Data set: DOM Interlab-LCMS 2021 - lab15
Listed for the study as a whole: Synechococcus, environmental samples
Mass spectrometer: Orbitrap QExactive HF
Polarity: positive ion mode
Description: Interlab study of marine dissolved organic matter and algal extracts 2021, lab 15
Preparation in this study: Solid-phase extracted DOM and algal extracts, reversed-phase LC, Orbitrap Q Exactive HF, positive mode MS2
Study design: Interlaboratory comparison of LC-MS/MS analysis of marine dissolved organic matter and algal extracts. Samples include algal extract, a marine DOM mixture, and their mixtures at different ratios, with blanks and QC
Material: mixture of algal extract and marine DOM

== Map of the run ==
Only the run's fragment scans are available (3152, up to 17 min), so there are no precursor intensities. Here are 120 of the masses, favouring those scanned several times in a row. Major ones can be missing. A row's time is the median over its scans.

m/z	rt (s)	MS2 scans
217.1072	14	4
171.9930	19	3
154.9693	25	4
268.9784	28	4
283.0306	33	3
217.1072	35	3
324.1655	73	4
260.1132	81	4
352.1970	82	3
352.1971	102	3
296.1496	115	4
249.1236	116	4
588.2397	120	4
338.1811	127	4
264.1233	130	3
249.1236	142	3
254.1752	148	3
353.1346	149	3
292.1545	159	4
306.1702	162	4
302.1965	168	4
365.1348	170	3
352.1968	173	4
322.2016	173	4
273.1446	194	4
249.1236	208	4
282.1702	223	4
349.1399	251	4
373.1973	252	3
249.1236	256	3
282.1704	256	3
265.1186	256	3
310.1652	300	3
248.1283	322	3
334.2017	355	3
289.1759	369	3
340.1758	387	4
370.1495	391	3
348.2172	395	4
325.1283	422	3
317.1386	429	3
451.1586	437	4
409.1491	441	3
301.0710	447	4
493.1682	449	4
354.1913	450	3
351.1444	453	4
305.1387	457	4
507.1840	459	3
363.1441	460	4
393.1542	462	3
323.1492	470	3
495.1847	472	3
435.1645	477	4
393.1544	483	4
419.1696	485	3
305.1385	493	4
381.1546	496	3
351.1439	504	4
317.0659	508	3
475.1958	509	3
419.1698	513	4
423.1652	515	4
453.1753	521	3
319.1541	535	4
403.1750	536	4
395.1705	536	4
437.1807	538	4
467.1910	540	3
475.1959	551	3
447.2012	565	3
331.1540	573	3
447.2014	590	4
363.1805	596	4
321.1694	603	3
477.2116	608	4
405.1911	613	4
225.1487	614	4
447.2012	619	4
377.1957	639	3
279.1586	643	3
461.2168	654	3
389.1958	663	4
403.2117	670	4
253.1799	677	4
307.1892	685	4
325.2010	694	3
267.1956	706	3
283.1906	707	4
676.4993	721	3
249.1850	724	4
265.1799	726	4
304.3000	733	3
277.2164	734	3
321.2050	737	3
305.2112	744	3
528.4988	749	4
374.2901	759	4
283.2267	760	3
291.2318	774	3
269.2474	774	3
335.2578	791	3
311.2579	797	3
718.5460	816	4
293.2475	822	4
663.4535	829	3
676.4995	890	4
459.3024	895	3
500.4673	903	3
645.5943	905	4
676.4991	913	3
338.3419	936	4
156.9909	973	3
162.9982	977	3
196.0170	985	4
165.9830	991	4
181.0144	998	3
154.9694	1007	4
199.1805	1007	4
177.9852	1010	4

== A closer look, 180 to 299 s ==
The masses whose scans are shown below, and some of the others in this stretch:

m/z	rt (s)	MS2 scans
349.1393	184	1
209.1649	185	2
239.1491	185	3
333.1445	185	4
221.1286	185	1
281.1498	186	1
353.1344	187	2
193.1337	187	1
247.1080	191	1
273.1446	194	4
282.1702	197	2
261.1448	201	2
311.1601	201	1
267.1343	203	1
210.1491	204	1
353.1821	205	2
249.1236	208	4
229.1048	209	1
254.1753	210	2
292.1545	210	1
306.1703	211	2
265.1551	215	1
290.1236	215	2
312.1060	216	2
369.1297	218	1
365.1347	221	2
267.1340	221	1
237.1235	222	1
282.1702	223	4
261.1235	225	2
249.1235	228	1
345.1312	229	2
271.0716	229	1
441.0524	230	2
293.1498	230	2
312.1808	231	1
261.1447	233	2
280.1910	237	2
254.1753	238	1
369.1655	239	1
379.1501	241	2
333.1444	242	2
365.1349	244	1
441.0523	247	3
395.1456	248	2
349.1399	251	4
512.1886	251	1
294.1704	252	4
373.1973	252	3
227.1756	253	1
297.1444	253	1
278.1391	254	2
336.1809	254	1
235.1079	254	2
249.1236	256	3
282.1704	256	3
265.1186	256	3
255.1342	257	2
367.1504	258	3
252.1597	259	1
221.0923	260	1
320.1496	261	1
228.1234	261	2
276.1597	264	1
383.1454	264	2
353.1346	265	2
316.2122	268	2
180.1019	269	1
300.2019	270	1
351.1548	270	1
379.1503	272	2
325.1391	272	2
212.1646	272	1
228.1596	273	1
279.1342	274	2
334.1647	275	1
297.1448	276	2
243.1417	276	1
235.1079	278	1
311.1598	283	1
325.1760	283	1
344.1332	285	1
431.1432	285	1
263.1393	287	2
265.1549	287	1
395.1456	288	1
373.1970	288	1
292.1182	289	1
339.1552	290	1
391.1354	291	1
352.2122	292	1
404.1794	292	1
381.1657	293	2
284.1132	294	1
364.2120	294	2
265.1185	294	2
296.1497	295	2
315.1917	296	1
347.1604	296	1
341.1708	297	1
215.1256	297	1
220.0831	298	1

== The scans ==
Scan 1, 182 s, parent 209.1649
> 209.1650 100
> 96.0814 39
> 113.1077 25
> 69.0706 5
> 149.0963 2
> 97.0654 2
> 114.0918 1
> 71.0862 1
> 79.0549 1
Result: The ion is C12H21N2O+. Estimated probability 0.99.
Peak formulas, by exact mass:
- m/z 209.1650 C12H21N2O+ precursor
- m/z 149.0963 C10H13O+ (C2H8N2 lost)
- m/z 113.1077 C6H13N2+ (C6H8O lost)
- m/z 97.0654 C6H9O+
- m/z 96.0814 C6H10N+
- m/z 69.0706 C5H9+
Candidates for C12H20N2O [M+H]+, with the chance of each:
- 1-(3,4,5,6-tetrahydro-2H-azepin-7-yl)azepan-2-one, O=C1CCCCCN1C1=NCCCCC1 (12%)
- none of these (88%)

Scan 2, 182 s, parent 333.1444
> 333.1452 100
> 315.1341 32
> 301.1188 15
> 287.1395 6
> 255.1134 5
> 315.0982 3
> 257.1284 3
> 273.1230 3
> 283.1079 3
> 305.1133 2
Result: The ion is C17H21N2O5+. Estimated probability 1.00.
Peak formulas, by exact mass:
- m/z 333.1452 C17H21N2O5+ precursor
- m/z 315.1341 C17H19N2O4+ (H2O lost)
- m/z 305.1133 C15H17N2O5+ (C2H4 lost)
- m/z 301.1188 C16H17N2O4+ (CH4O lost)
- m/z 287.1395 C16H19N2O3+ (CH2O2 lost)
- m/z 283.1079 C16H15N2O3+
- m/z 257.1284 C15H17N2O2+ (C2H4O3 lost)
- m/z 255.1134 C15H15N2O2+ (C2H6O3 lost)

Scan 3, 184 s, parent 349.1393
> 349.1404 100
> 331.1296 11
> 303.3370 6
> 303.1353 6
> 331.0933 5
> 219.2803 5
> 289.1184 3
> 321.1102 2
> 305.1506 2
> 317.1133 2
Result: The ion is C17H21N2O6+. Estimated probability 0.96.
Peak formulas, by exact mass:
- m/z 349.1404 C17H21N2O6+ precursor
- m/z 331.1296 C17H19N2O5+ (H2O lost)
- m/z 317.1133 C16H17N2O5+ (CH4O lost)
- m/z 305.1506 C16H21N2O4+ (CO2 lost)
- m/z 303.1353 C16H19N2O4+ (CH2O2 lost)
- m/z 289.1184 C15H17N2O4+ (C2H4O2 lost)

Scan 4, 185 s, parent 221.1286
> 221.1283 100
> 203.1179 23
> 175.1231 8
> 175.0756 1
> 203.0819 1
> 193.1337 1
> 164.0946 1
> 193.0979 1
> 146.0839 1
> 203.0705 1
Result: The ion is C12H17N2O2+. Estimated probability 1.00.
Peak formulas, by exact mass:
- m/z 221.1283 C12H17N2O2+ precursor
- m/z 203.1179 C12H15N2O+ (H2O lost)
- m/z 193.1337 C11H17N2O+ (CO lost)
- m/z 193.0979 C10H13N2O2+ (C2H4 lost)
- m/z 175.1231 C11H15N2+ (CH2O2 lost)
- m/z 175.0756 C11H11O2+ (CH6N2 lost)

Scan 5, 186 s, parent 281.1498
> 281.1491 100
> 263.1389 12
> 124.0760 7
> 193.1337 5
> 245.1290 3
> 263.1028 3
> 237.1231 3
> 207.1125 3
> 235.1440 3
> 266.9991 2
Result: The ion is C14H21N2O4+. Estimated probability 0.97.
Peak formulas, by exact mass:
- m/z 281.1491 C14H21N2O4+ precursor
- m/z 263.1389 C14H19N2O3+ (H2O lost)
- m/z 245.1290 C14H17N2O2+ (2 H2O lost)
- m/z 237.1231 C12H17N2O3+ (C2H4O lost)
- m/z 235.1440 C13H19N2O2+ (CH2O2 lost)
- m/z 207.1125 C11H15N2O2+ (C3H6O2 lost)
- m/z 193.1337 C11H17N2O+ (C3H4O3 lost)
- m/z 124.0760 C7H10NO+

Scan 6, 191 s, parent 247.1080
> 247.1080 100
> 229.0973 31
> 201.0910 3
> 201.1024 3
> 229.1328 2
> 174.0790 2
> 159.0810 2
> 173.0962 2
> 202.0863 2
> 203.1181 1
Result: The ion is C13H15N2O3+. Estimated probability 1.00.
Peak formulas, by exact mass:
- m/z 247.1080 C13H15N2O3+ precursor
- m/z 229.0973 C13H13N2O2+ (H2O lost)
- m/z 203.1181 C12H15N2O+ (CO2 lost)
- m/z 202.0863 C12H12NO2+ (CH3NO lost)
- m/z 201.1024 C12H13N2O+ (CH2O2 lost)
- m/z 173.0962 C12H13O+ (CH2N2O2 lost)
- m/z 159.0810 C11H11O+ (C2H4N2O2 lost)

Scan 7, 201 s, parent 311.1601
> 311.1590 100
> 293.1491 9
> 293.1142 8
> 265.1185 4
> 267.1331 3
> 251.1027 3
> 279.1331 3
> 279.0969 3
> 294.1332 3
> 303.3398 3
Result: Mass differences fit NH3 to 294.1332, H2O to 293.1491, C2H6O to 265.1185.

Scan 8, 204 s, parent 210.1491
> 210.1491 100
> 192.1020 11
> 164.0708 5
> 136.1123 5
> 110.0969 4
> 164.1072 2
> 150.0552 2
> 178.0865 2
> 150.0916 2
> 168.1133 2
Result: The ion is C12H20NO2+.

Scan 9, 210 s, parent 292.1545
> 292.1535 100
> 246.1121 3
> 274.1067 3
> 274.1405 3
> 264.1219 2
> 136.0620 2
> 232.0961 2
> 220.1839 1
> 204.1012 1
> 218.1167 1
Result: Ion formula probably C16H22NO4+. The call may need more than this one scan.

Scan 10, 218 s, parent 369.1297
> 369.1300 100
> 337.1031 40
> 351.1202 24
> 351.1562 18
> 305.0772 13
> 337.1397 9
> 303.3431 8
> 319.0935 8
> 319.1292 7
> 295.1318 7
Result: Mass differences fit H2O to 351.1202, CH4O to 337.1031.

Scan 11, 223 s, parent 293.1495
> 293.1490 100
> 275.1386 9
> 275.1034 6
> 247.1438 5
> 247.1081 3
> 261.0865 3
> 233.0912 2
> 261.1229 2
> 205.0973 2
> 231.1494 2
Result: The ion is C15H21N2O4+.

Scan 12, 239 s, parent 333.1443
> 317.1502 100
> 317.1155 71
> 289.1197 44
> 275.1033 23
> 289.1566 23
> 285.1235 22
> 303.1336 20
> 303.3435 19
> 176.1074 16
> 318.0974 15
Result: The ion is C17H21N2O5+. This scan alone may not settle the call.

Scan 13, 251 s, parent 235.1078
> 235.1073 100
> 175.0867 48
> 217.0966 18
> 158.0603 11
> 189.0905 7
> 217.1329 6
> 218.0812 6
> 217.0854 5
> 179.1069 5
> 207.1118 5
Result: Ion C12H15N2O3+, likely [M+H]+ of C12H14N2O3; structure open. Estimated probability 0.82.
Peak formulas, by exact mass:
- m/z 235.1073 C12H15N2O3+ precursor
- m/z 218.0812 C12H12NO3+ (NH3 lost)
- m/z 179.1069 C11H15O2+ (CN2O lost)
- m/z 175.0867 C10H11N2O+ (C2H4O2 lost)
- m/z 158.0603 C10H8NO+ (C2H7NO2 lost)

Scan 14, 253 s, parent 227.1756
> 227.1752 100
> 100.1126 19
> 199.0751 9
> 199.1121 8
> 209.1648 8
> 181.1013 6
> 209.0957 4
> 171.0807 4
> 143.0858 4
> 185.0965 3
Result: Ion formula probably C12H23N2O2+.

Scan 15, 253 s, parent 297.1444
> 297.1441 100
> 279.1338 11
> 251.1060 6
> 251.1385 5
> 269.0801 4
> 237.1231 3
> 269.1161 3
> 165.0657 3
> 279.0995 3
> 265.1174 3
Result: Ion formula probably C14H21N2O5+. This scan alone may not settle the call.

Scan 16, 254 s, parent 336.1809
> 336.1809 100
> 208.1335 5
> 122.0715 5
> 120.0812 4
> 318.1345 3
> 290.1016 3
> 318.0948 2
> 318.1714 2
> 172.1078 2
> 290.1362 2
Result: Ion formula probably C18H26NO5+. This scan alone may not settle the call.

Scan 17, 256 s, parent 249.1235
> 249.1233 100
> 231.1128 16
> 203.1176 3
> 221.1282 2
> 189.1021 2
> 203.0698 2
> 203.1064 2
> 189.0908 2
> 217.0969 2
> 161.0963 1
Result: Ion C13H17N2O3+, likely [M+H]+ of C13H16N2O3; structure open. Estimated probability 0.73.
Peak formulas, by exact mass:
- m/z 249.1233 C13H17N2O3+ precursor
- m/z 231.1128 C13H15N2O2+ (H2O lost)
- m/z 221.1282 C12H17N2O2+ (CO lost)
- m/z 217.0969 C12H13N2O2+ (CH4O lost)
- m/z 203.1176 C12H15N2O+ (CH2O2 lost)
- m/z 189.1021 C11H13N2O+ (C2H4O2 lost)
- m/z 189.0908 C12H13O2+ (CH4N2O lost)
- m/z 161.0963 C11H13O+ (C2H4N2O2 lost)

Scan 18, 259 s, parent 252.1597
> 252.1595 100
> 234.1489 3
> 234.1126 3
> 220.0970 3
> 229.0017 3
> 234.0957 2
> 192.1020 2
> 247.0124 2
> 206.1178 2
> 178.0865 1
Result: Ion formula probably C14H22NO3+. Estimated probability 0.64.
Peak formulas, by exact mass:
- m/z 252.1595 C14H22NO3+ precursor
- m/z 234.1489 C14H20NO2+ (H2O lost)
- m/z 206.1178 C12H16NO2+ (C2H6O lost)
- m/z 192.1020 C11H14NO2+ (C3H8O lost)
- m/z 178.0865 C10H12NO2+ (C4H10O lost)

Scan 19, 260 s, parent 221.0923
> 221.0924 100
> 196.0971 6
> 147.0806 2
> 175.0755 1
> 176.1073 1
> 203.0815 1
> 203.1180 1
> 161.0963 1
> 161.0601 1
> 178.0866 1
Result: Ion formula probably C11H13N2O3+.

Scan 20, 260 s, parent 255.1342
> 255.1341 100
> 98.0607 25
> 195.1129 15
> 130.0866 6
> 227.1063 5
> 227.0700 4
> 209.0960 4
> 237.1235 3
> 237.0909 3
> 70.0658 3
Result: Ion C12H19N2O4+, likely [M+H]+ of C12H18N2O4; structure open. Estimated probability 0.90.
Peak formulas, by exact mass:
- m/z 255.1341 C12H19N2O4+ precursor
- m/z 237.1235 C12H17N2O3+ (H2O lost)
- m/z 195.1129 C10H15N2O2+ (C2H4O2 lost)
- m/z 130.0866 C6H12NO2+
- m/z 98.0607 C5H8NO+
- m/z 70.0658 C4H8N+

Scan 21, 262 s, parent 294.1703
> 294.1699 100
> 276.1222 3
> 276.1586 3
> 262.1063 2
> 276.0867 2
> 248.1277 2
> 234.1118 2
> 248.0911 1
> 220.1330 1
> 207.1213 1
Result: Ion formula probably C16H24NO4+.

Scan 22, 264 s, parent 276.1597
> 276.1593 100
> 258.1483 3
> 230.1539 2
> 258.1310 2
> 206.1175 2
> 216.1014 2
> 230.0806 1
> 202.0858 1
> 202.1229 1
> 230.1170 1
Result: Ion formula probably C16H22NO3+.

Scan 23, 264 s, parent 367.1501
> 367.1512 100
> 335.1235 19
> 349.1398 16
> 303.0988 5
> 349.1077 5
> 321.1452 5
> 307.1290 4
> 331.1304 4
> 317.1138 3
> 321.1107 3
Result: Ion formula probably C17H23N2O7+. This scan alone may not settle the call. Estimated probability 0.80.
Peak formulas, by exact mass:
- m/z 367.1512 C17H23N2O7+ precursor
- m/z 349.1398 C17H21N2O6+ (H2O lost)
- m/z 331.1304 C17H19N2O5+ (2 H2O lost)
- m/z 321.1452 C16H21N2O5+ (CH2O2 lost)
- m/z 317.1138 C16H17N2O5+
- m/z 307.1290 C15H19N2O5+ (C2H4O2 lost)
- m/z 303.0988 C15H15N2O5+

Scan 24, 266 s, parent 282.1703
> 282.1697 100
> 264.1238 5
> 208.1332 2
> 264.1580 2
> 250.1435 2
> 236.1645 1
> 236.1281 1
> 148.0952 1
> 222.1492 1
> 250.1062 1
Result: Ion C15H24NO4+, likely [M+H]+ of C15H23NO4; structure open. Estimated probability 0.85.
Peak formulas, by exact mass:
- m/z 282.1697 C15H24NO4+ precursor
- m/z 250.1435 C14H20NO3+ (CH4O lost)
- m/z 236.1645 C14H22NO2+ (CH2O2 lost)
- m/z 236.1281 C13H18NO3+ (C2H6O lost)
- m/z 222.1492 C13H20NO2+ (C2H4O2 lost)
- m/z 208.1332 C12H18NO2+ (C3H6O2 lost)

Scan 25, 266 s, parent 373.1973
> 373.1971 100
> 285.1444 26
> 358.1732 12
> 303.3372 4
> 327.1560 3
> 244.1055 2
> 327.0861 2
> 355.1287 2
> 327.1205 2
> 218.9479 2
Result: Ion C17H29N2O7+, likely [M+H]+ of C17H28N2O7; structure open. This scan alone may not settle the call. Estimated probability 0.88.
Peak formulas, by exact mass:
- m/z 373.1971 C17H29N2O7+ precursor
- m/z 327.1560 C15H23N2O6+ (C2H6O lost)
- m/z 285.1444 C13H21N2O5+ (C4H8O2 lost)

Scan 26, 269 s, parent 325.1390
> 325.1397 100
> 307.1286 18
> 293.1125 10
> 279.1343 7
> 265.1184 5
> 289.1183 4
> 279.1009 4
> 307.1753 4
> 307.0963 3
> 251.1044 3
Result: Ion C15H21N2O6+, likely [M+H]+ of C15H20N2O6; structure open.

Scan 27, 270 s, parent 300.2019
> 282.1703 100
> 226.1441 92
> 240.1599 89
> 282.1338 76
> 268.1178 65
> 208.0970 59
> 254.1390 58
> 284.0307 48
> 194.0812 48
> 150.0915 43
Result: Unassigned.

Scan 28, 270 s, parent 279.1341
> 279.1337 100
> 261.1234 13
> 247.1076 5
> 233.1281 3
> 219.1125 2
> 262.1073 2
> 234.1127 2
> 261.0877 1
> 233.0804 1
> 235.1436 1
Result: Ion formula probably C14H19N2O4+. Estimated probability 0.90.
Peak formulas, by exact mass:
- m/z 279.1337 C14H19N2O4+ precursor
- m/z 262.1073 C14H16NO4+ (NH3 lost)
- m/z 261.1234 C14H17N2O3+ (H2O lost)
- m/z 247.1076 C13H15N2O3+ (CH4O lost)
- m/z 234.1127 C13H16NO3+ (CH3NO lost)
- m/z 233.1281 C13H17N2O2+ (CH2O2 lost)
- m/z 219.1125 C12H15N2O2+ (C2H4O2 lost)

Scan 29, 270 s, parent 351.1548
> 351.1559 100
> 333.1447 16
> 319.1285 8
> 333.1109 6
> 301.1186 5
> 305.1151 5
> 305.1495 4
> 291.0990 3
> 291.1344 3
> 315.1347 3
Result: Ion formula probably C17H23N2O6+. Estimated probability 0.75.
Peak formulas, by exact mass:
- m/z 351.1559 C17H23N2O6+ precursor
- m/z 333.1447 C17H21N2O5+ (H2O lost)
- m/z 315.1347 C17H19N2O4+ (2 H2O lost)
- m/z 305.1495 C16H21N2O4+ (CH2O2 lost)
- m/z 301.1186 C16H17N2O4+
- m/z 291.1344 C15H19N2O4+ (C2H4O2 lost)
- m/z 291.0990 C14H15N2O5+ (C3H8O lost)

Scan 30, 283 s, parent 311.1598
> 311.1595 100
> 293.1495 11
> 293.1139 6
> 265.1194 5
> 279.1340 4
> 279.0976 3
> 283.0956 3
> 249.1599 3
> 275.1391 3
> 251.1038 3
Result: Ion formula probably C15H23N2O5+. Another ion of the same compound would help confirm this. Estimated probability 0.55.
Peak formulas, by exact mass:
- m/z 311.1595 C15H23N2O5+ precursor
- m/z 293.1495 C15H21N2O4+ (H2O lost)
- m/z 279.1340 C14H19N2O4+ (CH4O lost)
- m/z 275.1391 C15H19N2O3+ (2 H2O lost)
- m/z 265.1194 C13H17N2O4+ (C2H6O lost)
- m/z 251.1038 C12H15N2O4+ (C3H8O lost)
- m/z 249.1599 C14H21N2O2+ (CH2O3 lost)

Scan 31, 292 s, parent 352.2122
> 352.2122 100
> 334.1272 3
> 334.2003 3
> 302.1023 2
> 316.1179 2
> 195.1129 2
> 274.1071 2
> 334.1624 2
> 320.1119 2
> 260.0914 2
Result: Ion formula probably C19H30NO5+. Another ion of the same compound would help confirm this.

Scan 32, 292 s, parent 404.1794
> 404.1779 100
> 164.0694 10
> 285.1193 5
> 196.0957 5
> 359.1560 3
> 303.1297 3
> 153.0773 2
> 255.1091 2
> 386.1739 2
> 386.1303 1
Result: Fragments with one fitting formula: 153.0773 C6H9N4O+.

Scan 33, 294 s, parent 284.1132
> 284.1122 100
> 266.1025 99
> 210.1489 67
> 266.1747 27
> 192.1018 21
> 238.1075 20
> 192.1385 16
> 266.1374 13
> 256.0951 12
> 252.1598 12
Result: Ion C13H18NO6+, likely [M+H]+ of C13H17NO6; structure open. Estimated probability 0.84.
Peak formulas, by exact mass:
- m/z 284.1122 C13H18NO6+ precursor
- m/z 266.1025 C13H16NO5+ (H2O lost)
- m/z 256.0951 C12H16O6+•
- m/z 238.1075 C12H16NO4+ (CH2O2 lost)
- m/z 192.1018 C11H14NO2+ (C2H4O4 lost)

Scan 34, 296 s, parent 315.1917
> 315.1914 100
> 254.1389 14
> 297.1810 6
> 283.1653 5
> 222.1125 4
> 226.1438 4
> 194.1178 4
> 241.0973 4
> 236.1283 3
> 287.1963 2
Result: Ion formula probably C15H27N2O5+. Estimated probability 0.56.
Peak formulas, by exact mass:
- m/z 315.1914 C15H27N2O5+ precursor
- m/z 297.1810 C15H25N2O4+ (H2O lost)
- m/z 283.1653 C14H23N2O4+ (CH4O lost)
- m/z 254.1389 C13H20NO4+ (C2H7NO lost)
- m/z 236.1283 C13H18NO3+
- m/z 226.1438 C12H20NO3+ (C3H7NO2 lost)
- m/z 222.1125 C12H16NO3+
- m/z 194.1178 C11H16NO2+

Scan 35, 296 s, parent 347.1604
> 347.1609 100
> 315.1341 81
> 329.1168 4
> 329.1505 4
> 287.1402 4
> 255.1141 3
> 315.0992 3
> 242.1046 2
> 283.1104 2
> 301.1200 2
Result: Tentatively COc1cc(-c2nc3c(n2O)C(=O)CC(C)(C)C3)cc(OC)c1OC or a related isomer (C18H22N2O5, [M+H]+). Estimated probability 0.50.
Peak formulas, by exact mass:
- m/z 347.1609 C18H23N2O5+ precursor
- m/z 329.1505 C18H21N2O4+ (H2O lost)
- m/z 315.1341 C17H19N2O4+ (CH4O lost)
- m/z 287.1402 C16H19N2O3+ (C2H4O2 lost)

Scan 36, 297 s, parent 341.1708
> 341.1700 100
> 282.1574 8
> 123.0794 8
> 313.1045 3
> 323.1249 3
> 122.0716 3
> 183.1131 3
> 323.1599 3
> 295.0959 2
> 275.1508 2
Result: Ion formula probably C16H25N2O6+. Another ion of the same compound would help confirm this.

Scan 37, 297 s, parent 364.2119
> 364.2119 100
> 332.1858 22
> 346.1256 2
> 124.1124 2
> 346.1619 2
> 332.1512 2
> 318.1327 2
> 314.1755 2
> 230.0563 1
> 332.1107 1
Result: Ion C20H30NO5+, likely [M+H]+ of C20H29NO5; structure open. Estimated probability 0.81.
Peak formulas, by exact mass:
- m/z 364.2119 C20H30NO5+ precursor
- m/z 332.1858 C19H26NO4+ (CH4O lost)
- m/z 314.1755 C19H24NO3+
- m/z 124.1124 C8H14N+

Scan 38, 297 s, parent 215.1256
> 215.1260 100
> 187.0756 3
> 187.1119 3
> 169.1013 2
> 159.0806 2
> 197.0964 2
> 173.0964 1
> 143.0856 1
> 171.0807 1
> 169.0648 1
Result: No annotation.

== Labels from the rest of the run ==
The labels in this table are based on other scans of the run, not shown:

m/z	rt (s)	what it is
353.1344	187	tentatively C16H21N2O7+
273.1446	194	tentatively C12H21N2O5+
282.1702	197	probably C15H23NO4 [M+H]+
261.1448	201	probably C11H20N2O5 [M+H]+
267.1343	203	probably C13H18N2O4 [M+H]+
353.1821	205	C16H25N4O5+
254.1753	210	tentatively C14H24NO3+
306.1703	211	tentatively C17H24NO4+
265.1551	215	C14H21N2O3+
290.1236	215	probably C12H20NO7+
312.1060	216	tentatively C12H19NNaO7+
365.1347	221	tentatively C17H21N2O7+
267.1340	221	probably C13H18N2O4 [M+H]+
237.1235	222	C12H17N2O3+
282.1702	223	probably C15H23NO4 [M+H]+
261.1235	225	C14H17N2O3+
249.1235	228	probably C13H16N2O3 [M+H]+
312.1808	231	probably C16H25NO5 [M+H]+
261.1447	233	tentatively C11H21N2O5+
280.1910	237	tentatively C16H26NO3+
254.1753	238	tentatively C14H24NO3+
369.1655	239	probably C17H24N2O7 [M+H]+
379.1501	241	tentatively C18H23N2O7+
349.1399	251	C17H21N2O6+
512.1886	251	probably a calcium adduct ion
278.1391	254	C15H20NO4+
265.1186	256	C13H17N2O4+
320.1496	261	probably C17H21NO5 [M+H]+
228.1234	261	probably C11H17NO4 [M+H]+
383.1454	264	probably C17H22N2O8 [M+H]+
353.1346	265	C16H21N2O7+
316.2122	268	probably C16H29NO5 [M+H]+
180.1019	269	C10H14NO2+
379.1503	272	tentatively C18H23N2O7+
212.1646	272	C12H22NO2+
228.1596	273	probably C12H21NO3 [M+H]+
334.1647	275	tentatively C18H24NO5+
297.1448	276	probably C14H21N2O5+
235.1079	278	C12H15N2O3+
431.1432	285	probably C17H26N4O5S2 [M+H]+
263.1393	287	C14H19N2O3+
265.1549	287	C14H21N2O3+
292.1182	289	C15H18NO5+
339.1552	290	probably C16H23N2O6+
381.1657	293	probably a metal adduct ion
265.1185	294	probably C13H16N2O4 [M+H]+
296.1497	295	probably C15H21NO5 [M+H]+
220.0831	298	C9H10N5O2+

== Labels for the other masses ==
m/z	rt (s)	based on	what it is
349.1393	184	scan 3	C17H21N2O6+
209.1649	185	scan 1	C12H21N2O+
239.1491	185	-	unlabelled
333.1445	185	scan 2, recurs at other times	C17H21N2O5+ (perhaps background, or a peak's tail)
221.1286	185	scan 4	C12H17N2O2+
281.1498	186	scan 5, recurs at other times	C14H21N2O4+ (perhaps background, or a peak's tail)
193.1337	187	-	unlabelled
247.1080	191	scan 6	C13H15N2O3+
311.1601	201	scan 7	unlabelled
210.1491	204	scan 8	probably C12H20NO2+
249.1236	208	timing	probably [M+H-H2O]+ of the molecule that gives 267.1343 (C13H18N2O4)
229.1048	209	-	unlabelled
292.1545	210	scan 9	tentatively C16H22NO4+
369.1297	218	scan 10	unlabelled
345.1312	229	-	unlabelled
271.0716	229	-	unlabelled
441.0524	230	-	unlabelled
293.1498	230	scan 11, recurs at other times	probably C15H21N2O4+ (perhaps background, or a peak's tail)
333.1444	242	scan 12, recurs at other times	probably C17H21N2O5+ (perhaps background, or a peak's tail)
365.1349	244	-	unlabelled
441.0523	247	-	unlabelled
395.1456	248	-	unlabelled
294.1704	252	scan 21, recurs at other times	tentatively C16H24NO4+ (perhaps background, or a peak's tail)
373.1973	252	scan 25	probably C17H28N2O7 [M+H]+
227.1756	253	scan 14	tentatively C12H23N2O2+
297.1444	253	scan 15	tentatively C14H21N2O5+
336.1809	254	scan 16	tentatively C18H26NO5+
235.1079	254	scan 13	probably C12H14N2O3 [M+H]+
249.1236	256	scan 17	probably C13H16N2O3 [M+H]+
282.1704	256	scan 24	probably C15H23NO4 [M+H]+
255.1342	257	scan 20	probably C12H18N2O4 [M+H]+
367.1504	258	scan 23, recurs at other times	tentatively C17H23N2O7+ (perhaps background, or a peak's tail)
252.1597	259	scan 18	tentatively C14H22NO3+
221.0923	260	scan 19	tentatively C11H13N2O3+
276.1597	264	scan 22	tentatively C16H22NO3+
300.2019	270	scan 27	unlabelled
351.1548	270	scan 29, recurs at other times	tentatively C17H23N2O6+ (perhaps background, or a peak's tail)
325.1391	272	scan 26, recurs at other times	probably C15H20N2O6 [M+H]+ (perhaps background, or a peak's tail)
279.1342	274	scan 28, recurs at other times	tentatively C14H19N2O4+ (perhaps background, or a peak's tail)
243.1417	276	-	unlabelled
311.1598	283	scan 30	tentatively C15H23N2O5+
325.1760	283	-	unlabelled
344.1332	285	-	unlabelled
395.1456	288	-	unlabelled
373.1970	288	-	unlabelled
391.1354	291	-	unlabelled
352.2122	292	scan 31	tentatively C19H30NO5+
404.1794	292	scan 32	unlabelled
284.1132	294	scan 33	probably C13H17NO6 [M+H]+
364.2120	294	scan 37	probably C20H29NO5 [M+H]+
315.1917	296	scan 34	tentatively C15H27N2O5+
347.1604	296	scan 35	tentatively COc1cc(-c2nc3c(n2O)C(=O)CC(C)(C)C3)cc(OC)c1OC or an isomer, C18H22N2O5 [M+H]+
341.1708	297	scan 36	tentatively C16H25N2O6+
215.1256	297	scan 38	unlabelled

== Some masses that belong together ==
- At 203 s, 2 masses probably come from one molecule, C13H18N2O4: 267.1343 [M+H]+ and 249.1236 [M+H-H2O]+.